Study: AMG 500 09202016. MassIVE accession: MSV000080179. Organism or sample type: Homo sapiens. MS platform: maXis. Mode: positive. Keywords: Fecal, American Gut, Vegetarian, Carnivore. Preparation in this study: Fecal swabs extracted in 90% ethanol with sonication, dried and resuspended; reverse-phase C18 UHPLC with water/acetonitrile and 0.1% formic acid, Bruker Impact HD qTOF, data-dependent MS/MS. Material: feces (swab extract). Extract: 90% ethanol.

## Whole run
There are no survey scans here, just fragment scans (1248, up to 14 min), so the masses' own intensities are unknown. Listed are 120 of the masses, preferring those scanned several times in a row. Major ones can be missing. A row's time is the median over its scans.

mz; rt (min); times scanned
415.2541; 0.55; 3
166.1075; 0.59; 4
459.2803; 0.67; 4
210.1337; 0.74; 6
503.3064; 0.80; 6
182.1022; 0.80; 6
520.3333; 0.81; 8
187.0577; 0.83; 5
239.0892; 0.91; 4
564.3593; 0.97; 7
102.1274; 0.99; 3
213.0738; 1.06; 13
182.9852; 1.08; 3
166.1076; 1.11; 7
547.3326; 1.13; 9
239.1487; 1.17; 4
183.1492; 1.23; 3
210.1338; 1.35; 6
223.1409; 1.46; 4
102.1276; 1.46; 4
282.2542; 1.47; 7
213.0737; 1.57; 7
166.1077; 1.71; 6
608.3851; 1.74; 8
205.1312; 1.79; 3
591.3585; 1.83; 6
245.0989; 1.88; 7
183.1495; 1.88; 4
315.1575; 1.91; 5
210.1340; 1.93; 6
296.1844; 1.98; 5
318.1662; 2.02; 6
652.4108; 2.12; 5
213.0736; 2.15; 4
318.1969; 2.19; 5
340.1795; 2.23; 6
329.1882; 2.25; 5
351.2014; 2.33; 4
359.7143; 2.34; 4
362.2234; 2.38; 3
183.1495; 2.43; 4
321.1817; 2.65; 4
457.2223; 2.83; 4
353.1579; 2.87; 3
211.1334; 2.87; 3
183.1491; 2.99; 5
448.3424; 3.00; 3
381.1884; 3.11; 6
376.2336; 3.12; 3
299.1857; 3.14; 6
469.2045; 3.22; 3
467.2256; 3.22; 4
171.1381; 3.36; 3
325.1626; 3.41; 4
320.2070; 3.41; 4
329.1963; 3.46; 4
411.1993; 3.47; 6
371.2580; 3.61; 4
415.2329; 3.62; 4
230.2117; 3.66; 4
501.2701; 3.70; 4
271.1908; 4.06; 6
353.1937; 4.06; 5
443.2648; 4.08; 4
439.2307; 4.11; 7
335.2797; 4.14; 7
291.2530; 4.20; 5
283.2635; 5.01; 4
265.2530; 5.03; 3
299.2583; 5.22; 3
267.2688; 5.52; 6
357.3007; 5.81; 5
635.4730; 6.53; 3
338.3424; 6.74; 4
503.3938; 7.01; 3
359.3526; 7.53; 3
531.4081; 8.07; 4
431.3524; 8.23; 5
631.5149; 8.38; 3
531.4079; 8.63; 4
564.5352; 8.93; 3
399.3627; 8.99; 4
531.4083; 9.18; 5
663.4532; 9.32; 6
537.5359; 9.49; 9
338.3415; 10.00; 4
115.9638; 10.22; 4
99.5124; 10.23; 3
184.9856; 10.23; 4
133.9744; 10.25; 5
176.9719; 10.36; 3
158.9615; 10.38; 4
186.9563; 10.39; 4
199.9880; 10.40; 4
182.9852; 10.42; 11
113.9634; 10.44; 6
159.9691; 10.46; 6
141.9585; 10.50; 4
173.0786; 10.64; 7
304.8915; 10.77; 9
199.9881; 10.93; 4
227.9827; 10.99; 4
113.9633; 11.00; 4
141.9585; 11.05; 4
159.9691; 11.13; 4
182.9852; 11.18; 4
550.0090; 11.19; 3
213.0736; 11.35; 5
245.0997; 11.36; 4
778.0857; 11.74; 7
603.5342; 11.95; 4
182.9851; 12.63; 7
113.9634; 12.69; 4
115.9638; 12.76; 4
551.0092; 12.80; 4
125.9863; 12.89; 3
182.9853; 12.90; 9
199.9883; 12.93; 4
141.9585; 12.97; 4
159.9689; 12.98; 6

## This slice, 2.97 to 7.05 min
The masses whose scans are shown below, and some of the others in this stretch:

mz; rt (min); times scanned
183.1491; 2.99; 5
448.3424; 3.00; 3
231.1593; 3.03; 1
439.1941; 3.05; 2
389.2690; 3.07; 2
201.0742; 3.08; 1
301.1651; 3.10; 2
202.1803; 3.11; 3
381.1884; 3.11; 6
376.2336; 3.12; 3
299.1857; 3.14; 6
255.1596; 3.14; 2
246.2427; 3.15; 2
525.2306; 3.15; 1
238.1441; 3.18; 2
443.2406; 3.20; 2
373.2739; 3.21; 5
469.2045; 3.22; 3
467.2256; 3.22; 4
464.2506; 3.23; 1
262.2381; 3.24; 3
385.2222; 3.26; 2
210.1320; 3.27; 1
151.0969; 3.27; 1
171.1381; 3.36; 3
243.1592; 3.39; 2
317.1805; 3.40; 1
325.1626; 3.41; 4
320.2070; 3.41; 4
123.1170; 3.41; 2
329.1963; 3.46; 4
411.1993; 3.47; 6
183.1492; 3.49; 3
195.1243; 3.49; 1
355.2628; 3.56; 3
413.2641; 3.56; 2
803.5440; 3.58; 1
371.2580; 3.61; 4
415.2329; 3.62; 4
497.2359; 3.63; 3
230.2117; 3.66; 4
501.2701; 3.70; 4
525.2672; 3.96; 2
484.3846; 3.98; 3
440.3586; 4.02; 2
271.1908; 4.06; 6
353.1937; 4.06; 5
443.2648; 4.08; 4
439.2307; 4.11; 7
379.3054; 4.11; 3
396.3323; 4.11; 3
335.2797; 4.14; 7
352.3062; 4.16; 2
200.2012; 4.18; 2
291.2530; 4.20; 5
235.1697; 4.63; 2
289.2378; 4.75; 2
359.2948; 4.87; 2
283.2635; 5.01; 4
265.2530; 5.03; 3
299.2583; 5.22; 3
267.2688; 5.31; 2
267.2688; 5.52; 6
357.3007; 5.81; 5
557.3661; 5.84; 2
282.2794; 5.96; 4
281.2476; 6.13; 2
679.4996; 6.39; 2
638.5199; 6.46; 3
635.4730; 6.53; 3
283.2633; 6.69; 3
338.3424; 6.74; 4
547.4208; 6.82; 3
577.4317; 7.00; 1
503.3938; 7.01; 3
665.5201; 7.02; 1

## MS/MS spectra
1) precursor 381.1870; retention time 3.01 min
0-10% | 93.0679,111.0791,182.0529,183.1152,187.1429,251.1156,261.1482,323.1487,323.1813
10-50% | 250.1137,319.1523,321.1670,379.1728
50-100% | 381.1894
Best ion formula, uncertain: C18H30NaO7+. A better scan would help confirm this.

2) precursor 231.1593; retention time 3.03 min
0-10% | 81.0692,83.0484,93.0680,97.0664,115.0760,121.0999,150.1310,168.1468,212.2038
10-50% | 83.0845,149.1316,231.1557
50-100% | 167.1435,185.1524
Ion C12H23O4+, likely [M+H]+ of C12H22O4; structure open. A better scan would help confirm this.
Assigned peaks:
- 81.0692 = C6H9+
- 83.0484 = C5H7O+
- 83.0845 = C6H11+
- 115.0760 = C6H11O2+
- 149.1316 = C11H17+
- 167.1435 = C11H19O+ loss of CH2O2 + H2O

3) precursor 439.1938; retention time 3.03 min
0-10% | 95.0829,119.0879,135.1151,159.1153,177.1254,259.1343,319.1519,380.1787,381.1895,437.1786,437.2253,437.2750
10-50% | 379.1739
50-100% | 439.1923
Best ion formula, uncertain: C20H32NaO9+.

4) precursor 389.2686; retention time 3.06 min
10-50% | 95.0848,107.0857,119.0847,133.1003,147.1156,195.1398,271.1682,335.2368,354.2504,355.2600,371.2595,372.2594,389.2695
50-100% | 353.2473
Tentatively 7-Ketodeoxycholic acid, CC(CCC(=O)O)C1CCC2C3C(=O)CC4CC(O)CCC4(C)C3CC(O)C12C (C24H38O5, [M+H-H2O]+). Likely class: Steroids and steroid derivatives.
Possible structures (probability):
- 7-Ketodeoxycholic acid, CC(CCC(=O)O)C1CCC2C3C(=O)CC4CC(O)CCC4(C)C3CC(O)C12C as [M+H-H2O]+: 0.67
- CC(CCC(=O)O)C1CCC2C3=CCC4CC(O)CCC4(C)C3=CC(O)C21C as [M+H]+: 0.04
- something else: 0.29
Assigned peaks:
- 95.0848 = C7H11+
- 107.0857 = C8H11+
- 119.0847 = C9H11+
- 133.1003 = C10H13+
- 271.1682 = C18H23O2+
- 335.2368 = C24H31O+ loss of 3 H2O
- 353.2473 = C24H33O2+ loss of 2 H2O
- 389.2695 = C24H37O4+ (precursor)

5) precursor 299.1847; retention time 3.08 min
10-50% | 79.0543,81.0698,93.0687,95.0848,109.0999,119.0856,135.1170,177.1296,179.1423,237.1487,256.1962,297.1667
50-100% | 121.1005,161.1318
Tentatively Artemether, COC1OC2OC3(C)CCC4C(C)CCC(C1C)C24OO3 (C16H26O5, [M+H]+). A better scan would help confirm this.
Possible structures for C16H26O5 [M+H]+ (probability):
- Artemether, COC1OC2OC3(C)CCC4C(C)CCC(C1C)C24OO3: 0.53
- COC1OC2OC3(C)OC24C(CC3O)C(C)CCC4C1C: 0.07
- COC1OC(OC(C)=O)C23OCCC2C(C)CCC3C1C: 0.06
- something else: 0.34
Assigned peaks:
- 79.0543 = C6H7+
- 81.0698 = C6H9+
- 95.0848 = C7H11+
- 119.0856 = C9H11+
- 121.1005 = C9H13+
- 135.1170 = C10H15+
- 161.1318 = C12H17+
- 179.1423 = C12H19O+
- 237.1487 = C14H21O3+ loss of C2H6O2

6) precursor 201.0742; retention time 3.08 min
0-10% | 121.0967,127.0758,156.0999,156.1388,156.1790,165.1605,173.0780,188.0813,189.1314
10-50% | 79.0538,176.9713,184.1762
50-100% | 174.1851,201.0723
Neutral losses: CO to 173.0780. Fragments with one fitting formula: 121.0967 C4H13N2O2+, 79.0538 C6H7+.

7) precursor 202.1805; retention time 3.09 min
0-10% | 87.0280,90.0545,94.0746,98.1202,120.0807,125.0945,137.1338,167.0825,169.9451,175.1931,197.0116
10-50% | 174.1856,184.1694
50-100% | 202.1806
Ion C11H24NO2+, likely [M+H]+ of C11H23NO2; structure open. A better scan would help confirm this.
Possible structures for C11H23NO2 [M+H]+ (probability):
- 11-aminoundecanoicacid, NCCCCCCCCCCC(=O)O: 0.27
- something else: 0.73
Assigned peaks:
- 90.0545 = C3H8NO2+
- 174.1856 = C10H24NO+ loss of CO
- 184.1694 = C11H22NO+ loss of H2O
- 202.1806 = C11H24NO2+ (precursor)

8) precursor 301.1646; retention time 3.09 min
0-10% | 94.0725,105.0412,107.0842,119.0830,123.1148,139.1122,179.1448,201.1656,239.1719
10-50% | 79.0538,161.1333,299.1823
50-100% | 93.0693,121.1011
Best ion formula, uncertain: C15H25O6+. A better scan would help confirm this.
Assigned peaks:
- 79.0538 = C6H7+
- 93.0693 = C7H9+
- 121.1011 = C9H13+
- 139.1122 = C9H15O+
- 161.1333 = C12H17+

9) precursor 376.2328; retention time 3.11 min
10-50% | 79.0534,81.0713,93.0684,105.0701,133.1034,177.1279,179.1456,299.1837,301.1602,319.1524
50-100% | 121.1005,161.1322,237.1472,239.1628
Composition C18H34NO7+; not identified further. A better scan would help confirm this.

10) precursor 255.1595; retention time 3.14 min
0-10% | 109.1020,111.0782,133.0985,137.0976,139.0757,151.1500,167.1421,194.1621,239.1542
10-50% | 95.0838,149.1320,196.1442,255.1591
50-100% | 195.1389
Best ion formula, uncertain: C14H23O4+.

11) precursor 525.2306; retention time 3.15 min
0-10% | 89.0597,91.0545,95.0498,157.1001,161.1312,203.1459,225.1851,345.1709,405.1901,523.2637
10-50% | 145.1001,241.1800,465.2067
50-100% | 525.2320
Best ion formula, uncertain: C24H38NaO11+. Likely class: Prenol lipids.
Assigned peaks:
- 89.0597 = C4H9O2+
- 91.0545 = C7H7+
- 95.0498 = C6H7O+
- 145.1001 = C11H13+
- 225.1851 = C14H25O2+
- 241.1800 = C14H25O3+
- 405.1901 = C22H29O7+
- 525.2320 = C24H38NaO11+ (precursor)

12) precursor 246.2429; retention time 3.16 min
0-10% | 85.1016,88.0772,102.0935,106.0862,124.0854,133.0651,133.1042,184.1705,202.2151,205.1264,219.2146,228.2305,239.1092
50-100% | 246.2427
Ion C14H32NO2+, likely [M+H]+ of C14H31NO2; structure open.

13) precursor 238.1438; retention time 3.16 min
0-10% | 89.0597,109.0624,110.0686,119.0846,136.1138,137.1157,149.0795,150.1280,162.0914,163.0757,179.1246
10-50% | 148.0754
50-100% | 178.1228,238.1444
Ion C13H20NO3+, likely [M+H]+ of C13H19NO3; structure open. A better scan would help confirm this.
Assigned peaks:
- 119.0846 = C9H11+
- 148.0754 = C9H10NO+ loss of C4H10O2
- 178.1228 = C11H16NO+ loss of C2H4O2
- 238.1444 = C13H20NO3+ (precursor)

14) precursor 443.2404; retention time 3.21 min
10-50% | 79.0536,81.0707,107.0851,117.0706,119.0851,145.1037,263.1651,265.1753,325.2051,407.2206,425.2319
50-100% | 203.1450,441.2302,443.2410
Best ion formula, uncertain: C24H36NaO6+.

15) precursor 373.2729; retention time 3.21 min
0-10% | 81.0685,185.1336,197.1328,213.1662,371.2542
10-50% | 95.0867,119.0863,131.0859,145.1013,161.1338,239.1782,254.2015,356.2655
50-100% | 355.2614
Best ion formula, uncertain: C24H37O3+.

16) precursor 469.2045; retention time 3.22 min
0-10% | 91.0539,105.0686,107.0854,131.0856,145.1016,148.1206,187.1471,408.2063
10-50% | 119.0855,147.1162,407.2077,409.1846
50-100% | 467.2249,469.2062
Composition C21H34NaO10+; not identified further. Another ion of the same compound would help confirm this.

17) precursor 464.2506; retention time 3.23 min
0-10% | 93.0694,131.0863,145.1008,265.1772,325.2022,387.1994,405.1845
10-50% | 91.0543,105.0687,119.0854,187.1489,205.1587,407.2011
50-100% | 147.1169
Ion C21H38NO10+, likely [M+NH4]+ of C21H34O10; structure open.
Assigned peaks:
- 91.0543 = C7H7+
- 93.0694 = C7H9+
- 119.0854 = C9H11+
- 131.0863 = C10H11+
- 145.1008 = C11H13+
- 147.1169 = C11H15+
- 187.1489 = C14H19+
- 205.1587 = C14H21O+

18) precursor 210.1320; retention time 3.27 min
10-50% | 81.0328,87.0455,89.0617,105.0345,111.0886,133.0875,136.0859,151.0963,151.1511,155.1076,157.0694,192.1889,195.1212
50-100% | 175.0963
Fragments with one fitting formula: 151.0963 C6H15O4+.

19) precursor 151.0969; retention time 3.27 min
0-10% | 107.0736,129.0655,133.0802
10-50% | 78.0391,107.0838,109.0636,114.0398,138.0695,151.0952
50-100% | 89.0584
Ion C6H15O4+, likely [M+H]+ of C6H14O4; structure open.

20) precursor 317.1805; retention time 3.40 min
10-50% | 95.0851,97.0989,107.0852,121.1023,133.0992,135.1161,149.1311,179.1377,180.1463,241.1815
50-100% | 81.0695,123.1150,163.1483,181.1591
Fragments with one fitting formula: 107.0852 C8H11+, 95.0851 C7H11+, 81.0695 C6H9+.

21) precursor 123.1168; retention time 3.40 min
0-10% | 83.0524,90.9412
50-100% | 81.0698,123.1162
Composition C9H15+; not identified further.
Assigned peaks:
- 81.0698 = C6H9+ loss of C3H6
- 123.1162 = C9H15+ (precursor)

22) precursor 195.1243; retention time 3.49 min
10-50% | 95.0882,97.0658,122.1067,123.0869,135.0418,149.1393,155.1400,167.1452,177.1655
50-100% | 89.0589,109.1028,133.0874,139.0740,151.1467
No annotation.

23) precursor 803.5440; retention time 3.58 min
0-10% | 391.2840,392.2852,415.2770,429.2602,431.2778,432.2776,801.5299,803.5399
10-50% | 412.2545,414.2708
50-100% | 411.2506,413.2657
Composition C48H76NaO8+; not identified further. Likely class: Steroids and steroid derivatives.
Assigned peaks:
- 411.2506 = C24H36NaO4+
- 413.2657 = C24H38NaO4+
- 803.5399 = C48H76NaO8+ (precursor)

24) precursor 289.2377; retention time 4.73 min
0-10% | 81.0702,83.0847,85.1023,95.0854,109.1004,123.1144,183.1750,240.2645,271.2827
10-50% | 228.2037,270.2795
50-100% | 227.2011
Composition C16H33O4+; not identified further. Another ion of the same compound would help confirm this.
Assigned peaks:
- 95.0854 = C7H11+
- 109.1004 = C8H13+
- 183.1750 = C12H23O+
- 227.2011 = C14H27O2+ loss of C2H6O2

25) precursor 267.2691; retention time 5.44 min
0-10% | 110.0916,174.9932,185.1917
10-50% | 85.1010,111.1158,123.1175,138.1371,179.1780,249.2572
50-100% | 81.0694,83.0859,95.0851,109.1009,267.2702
Neutral losses: H2O to 249.2572. Formula candidates: C18H35O+, score 0.89. Assuming C18H35O+: peaks explained: 249.2572 C18H33+, 123.1175 C9H15+, 111.1158 C8H15+, 109.1009 C8H13+, 95.0851 C7H11+, 85.1010 C6H13+, 83.0859 C6H11+, 81.0694 C6H9+.

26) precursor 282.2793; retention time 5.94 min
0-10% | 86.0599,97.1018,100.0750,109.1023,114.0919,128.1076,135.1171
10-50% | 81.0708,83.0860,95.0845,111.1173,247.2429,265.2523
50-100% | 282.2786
Composition C18H36NO+; not identified further. Likely class: Fatty Acyls. Possibly formed in the source.
Assigned peaks:
- 81.0708 = C6H9+
- 83.0860 = C6H11+
- 86.0599 = C4H8NO+
- 95.0845 = C7H11+
- 97.1018 = C7H13+
- 100.0750 = C5H10NO+
- 111.1173 = C8H15+
- 114.0919 = C6H12NO+
- 128.1076 = C7H14NO+
- 135.1171 = C10H15+
- 247.2429 = C18H31+ loss of H2O + NH3
- 265.2523 = C18H33O+ loss of NH3
- 282.2786 = C18H36NO+ (precursor)

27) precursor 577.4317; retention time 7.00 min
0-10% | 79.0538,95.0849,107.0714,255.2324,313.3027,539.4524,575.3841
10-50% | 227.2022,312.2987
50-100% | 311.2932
Best ion formula, uncertain: C31H61O9+.

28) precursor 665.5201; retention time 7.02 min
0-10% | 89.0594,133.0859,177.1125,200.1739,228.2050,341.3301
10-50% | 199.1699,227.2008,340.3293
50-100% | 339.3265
Composition C36H73O10+; not identified further.
Assigned peaks:
- 199.1699 = C12H23O2+
- 227.2008 = C14H27O2+
- 339.3265 = C22H43O2+

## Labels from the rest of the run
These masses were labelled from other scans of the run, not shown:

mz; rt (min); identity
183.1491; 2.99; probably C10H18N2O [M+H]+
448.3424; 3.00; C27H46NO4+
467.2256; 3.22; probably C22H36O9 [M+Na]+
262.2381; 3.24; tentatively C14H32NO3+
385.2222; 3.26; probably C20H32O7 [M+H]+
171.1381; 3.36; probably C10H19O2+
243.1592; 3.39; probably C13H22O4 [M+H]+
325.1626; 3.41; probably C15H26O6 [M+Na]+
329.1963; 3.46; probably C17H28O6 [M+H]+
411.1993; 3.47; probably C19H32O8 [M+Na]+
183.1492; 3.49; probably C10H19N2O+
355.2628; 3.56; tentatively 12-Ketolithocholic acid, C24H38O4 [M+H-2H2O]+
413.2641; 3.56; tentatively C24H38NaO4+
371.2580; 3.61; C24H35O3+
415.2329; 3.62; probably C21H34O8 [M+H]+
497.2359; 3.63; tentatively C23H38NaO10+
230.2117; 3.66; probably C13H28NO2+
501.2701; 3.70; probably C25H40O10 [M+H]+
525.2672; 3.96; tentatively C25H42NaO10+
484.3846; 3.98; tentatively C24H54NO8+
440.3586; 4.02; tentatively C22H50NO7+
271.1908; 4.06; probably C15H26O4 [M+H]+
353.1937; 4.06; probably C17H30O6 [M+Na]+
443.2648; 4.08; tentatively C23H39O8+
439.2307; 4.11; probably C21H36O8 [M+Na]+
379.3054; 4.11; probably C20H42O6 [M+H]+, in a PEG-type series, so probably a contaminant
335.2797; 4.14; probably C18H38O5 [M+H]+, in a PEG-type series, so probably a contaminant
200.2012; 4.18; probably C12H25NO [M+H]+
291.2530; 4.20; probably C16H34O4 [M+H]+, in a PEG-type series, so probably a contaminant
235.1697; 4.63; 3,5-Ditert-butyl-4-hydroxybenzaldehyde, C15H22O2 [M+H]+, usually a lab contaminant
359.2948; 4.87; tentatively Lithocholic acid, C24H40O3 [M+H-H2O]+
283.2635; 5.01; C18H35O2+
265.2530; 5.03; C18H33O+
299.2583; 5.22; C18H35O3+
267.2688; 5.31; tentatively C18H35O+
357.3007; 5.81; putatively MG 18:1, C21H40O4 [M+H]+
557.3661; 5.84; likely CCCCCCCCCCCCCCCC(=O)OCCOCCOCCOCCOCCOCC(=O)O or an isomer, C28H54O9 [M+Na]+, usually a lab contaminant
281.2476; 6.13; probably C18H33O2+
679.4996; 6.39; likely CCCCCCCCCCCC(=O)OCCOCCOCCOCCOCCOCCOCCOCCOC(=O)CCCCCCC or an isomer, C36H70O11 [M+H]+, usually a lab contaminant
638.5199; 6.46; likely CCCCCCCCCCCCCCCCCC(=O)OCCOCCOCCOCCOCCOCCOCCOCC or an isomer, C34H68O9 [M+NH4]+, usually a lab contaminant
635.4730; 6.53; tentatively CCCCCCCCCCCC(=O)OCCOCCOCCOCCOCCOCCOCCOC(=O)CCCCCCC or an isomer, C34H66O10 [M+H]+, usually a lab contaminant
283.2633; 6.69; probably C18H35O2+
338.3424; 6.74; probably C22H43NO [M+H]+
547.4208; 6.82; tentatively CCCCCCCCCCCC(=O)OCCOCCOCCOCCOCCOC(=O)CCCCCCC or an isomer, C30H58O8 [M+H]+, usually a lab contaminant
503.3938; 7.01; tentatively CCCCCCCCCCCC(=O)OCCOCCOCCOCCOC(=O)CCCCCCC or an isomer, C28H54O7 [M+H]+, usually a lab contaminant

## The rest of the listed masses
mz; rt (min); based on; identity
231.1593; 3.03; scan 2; probably C12H22O4 [M+H]+
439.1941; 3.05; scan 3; tentatively C20H32NaO9+
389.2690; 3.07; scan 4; tentatively 7-Ketodeoxycholic acid, C24H38O5 [M+H-H2O]+
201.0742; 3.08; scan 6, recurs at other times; unknown (perhaps background, or a peak's tail)
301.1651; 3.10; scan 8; tentatively C15H25O6+
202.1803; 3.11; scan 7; probably C11H23NO2 [M+H]+
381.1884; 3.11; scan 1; tentatively C18H30NaO7+
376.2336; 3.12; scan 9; probably C18H34NO7+
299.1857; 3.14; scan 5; tentatively Artemether, C16H26O5 [M+H]+
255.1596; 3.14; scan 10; tentatively C14H23O4+
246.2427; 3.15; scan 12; probably C14H31NO2 [M+H]+
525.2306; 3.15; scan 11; tentatively C24H38NaO11+
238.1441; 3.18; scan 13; probably C13H19NO3 [M+H]+
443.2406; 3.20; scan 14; tentatively C24H36NaO6+
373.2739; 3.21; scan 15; tentatively C24H37O3+
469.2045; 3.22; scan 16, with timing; probably [M+Na]+ of the molecule that gives 464.2506 (C21H34O10)
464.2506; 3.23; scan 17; probably C21H34O10 [M+NH4]+
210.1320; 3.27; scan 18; unknown
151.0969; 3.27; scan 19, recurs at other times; probably C6H14O4 [M+H]+ (perhaps background, or a peak's tail)
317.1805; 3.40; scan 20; unknown
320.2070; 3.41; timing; probably [M+NH4]+ of the molecule that gives 325.1626 (C15H26O6)
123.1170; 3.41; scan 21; C9H15+
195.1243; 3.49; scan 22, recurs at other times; unknown (perhaps background, or a peak's tail)
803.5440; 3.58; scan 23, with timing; probably [2M+Na]+ of the molecule that gives 355.2628 (tentatively 12-Ketolithocholic acid)
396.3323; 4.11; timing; probably [M+NH4]+ of the molecule that gives 379.3054 (C20H42O6), in a PEG-type series, so probably a contaminant
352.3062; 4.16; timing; probably [M+NH4]+ of the molecule that gives 335.2797 (C18H38O5), in a PEG-type series, so probably a contaminant
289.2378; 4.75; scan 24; probably C16H33O4+
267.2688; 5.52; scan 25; unknown
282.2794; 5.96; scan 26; C18H36NO+
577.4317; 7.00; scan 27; tentatively C31H61O9+
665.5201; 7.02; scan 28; C36H73O10+

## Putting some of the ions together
- At 3.23 min, 2 masses probably come from one molecule, C21H34O10: 464.2506 [M+NH4]+ and 469.2045 [M+Na]+.
- At 3.41 min, 2 masses probably come from one molecule, C15H26O6: 325.1626 [M+Na]+ and 320.2070 [M+NH4]+.
- At 3.56 min, 2 masses probably come from one molecule, tentatively 12-Ketolithocholic acid (C24H38O4): 355.2628 [M+H-2H2O]+ and 803.5440 [2M+Na]+.
- At 4.11 min, 2 masses probably come from one molecule, C20H42O6, in a PEG-type series, so probably a contaminant: 379.3054 [M+H]+ and 396.3323 [M+NH4]+.
- At 4.14 min, 2 masses probably come from one molecule, C18H38O5, in a PEG-type series, so probably a contaminant: 335.2797 [M+H]+ and 352.3062 [M+NH4]+.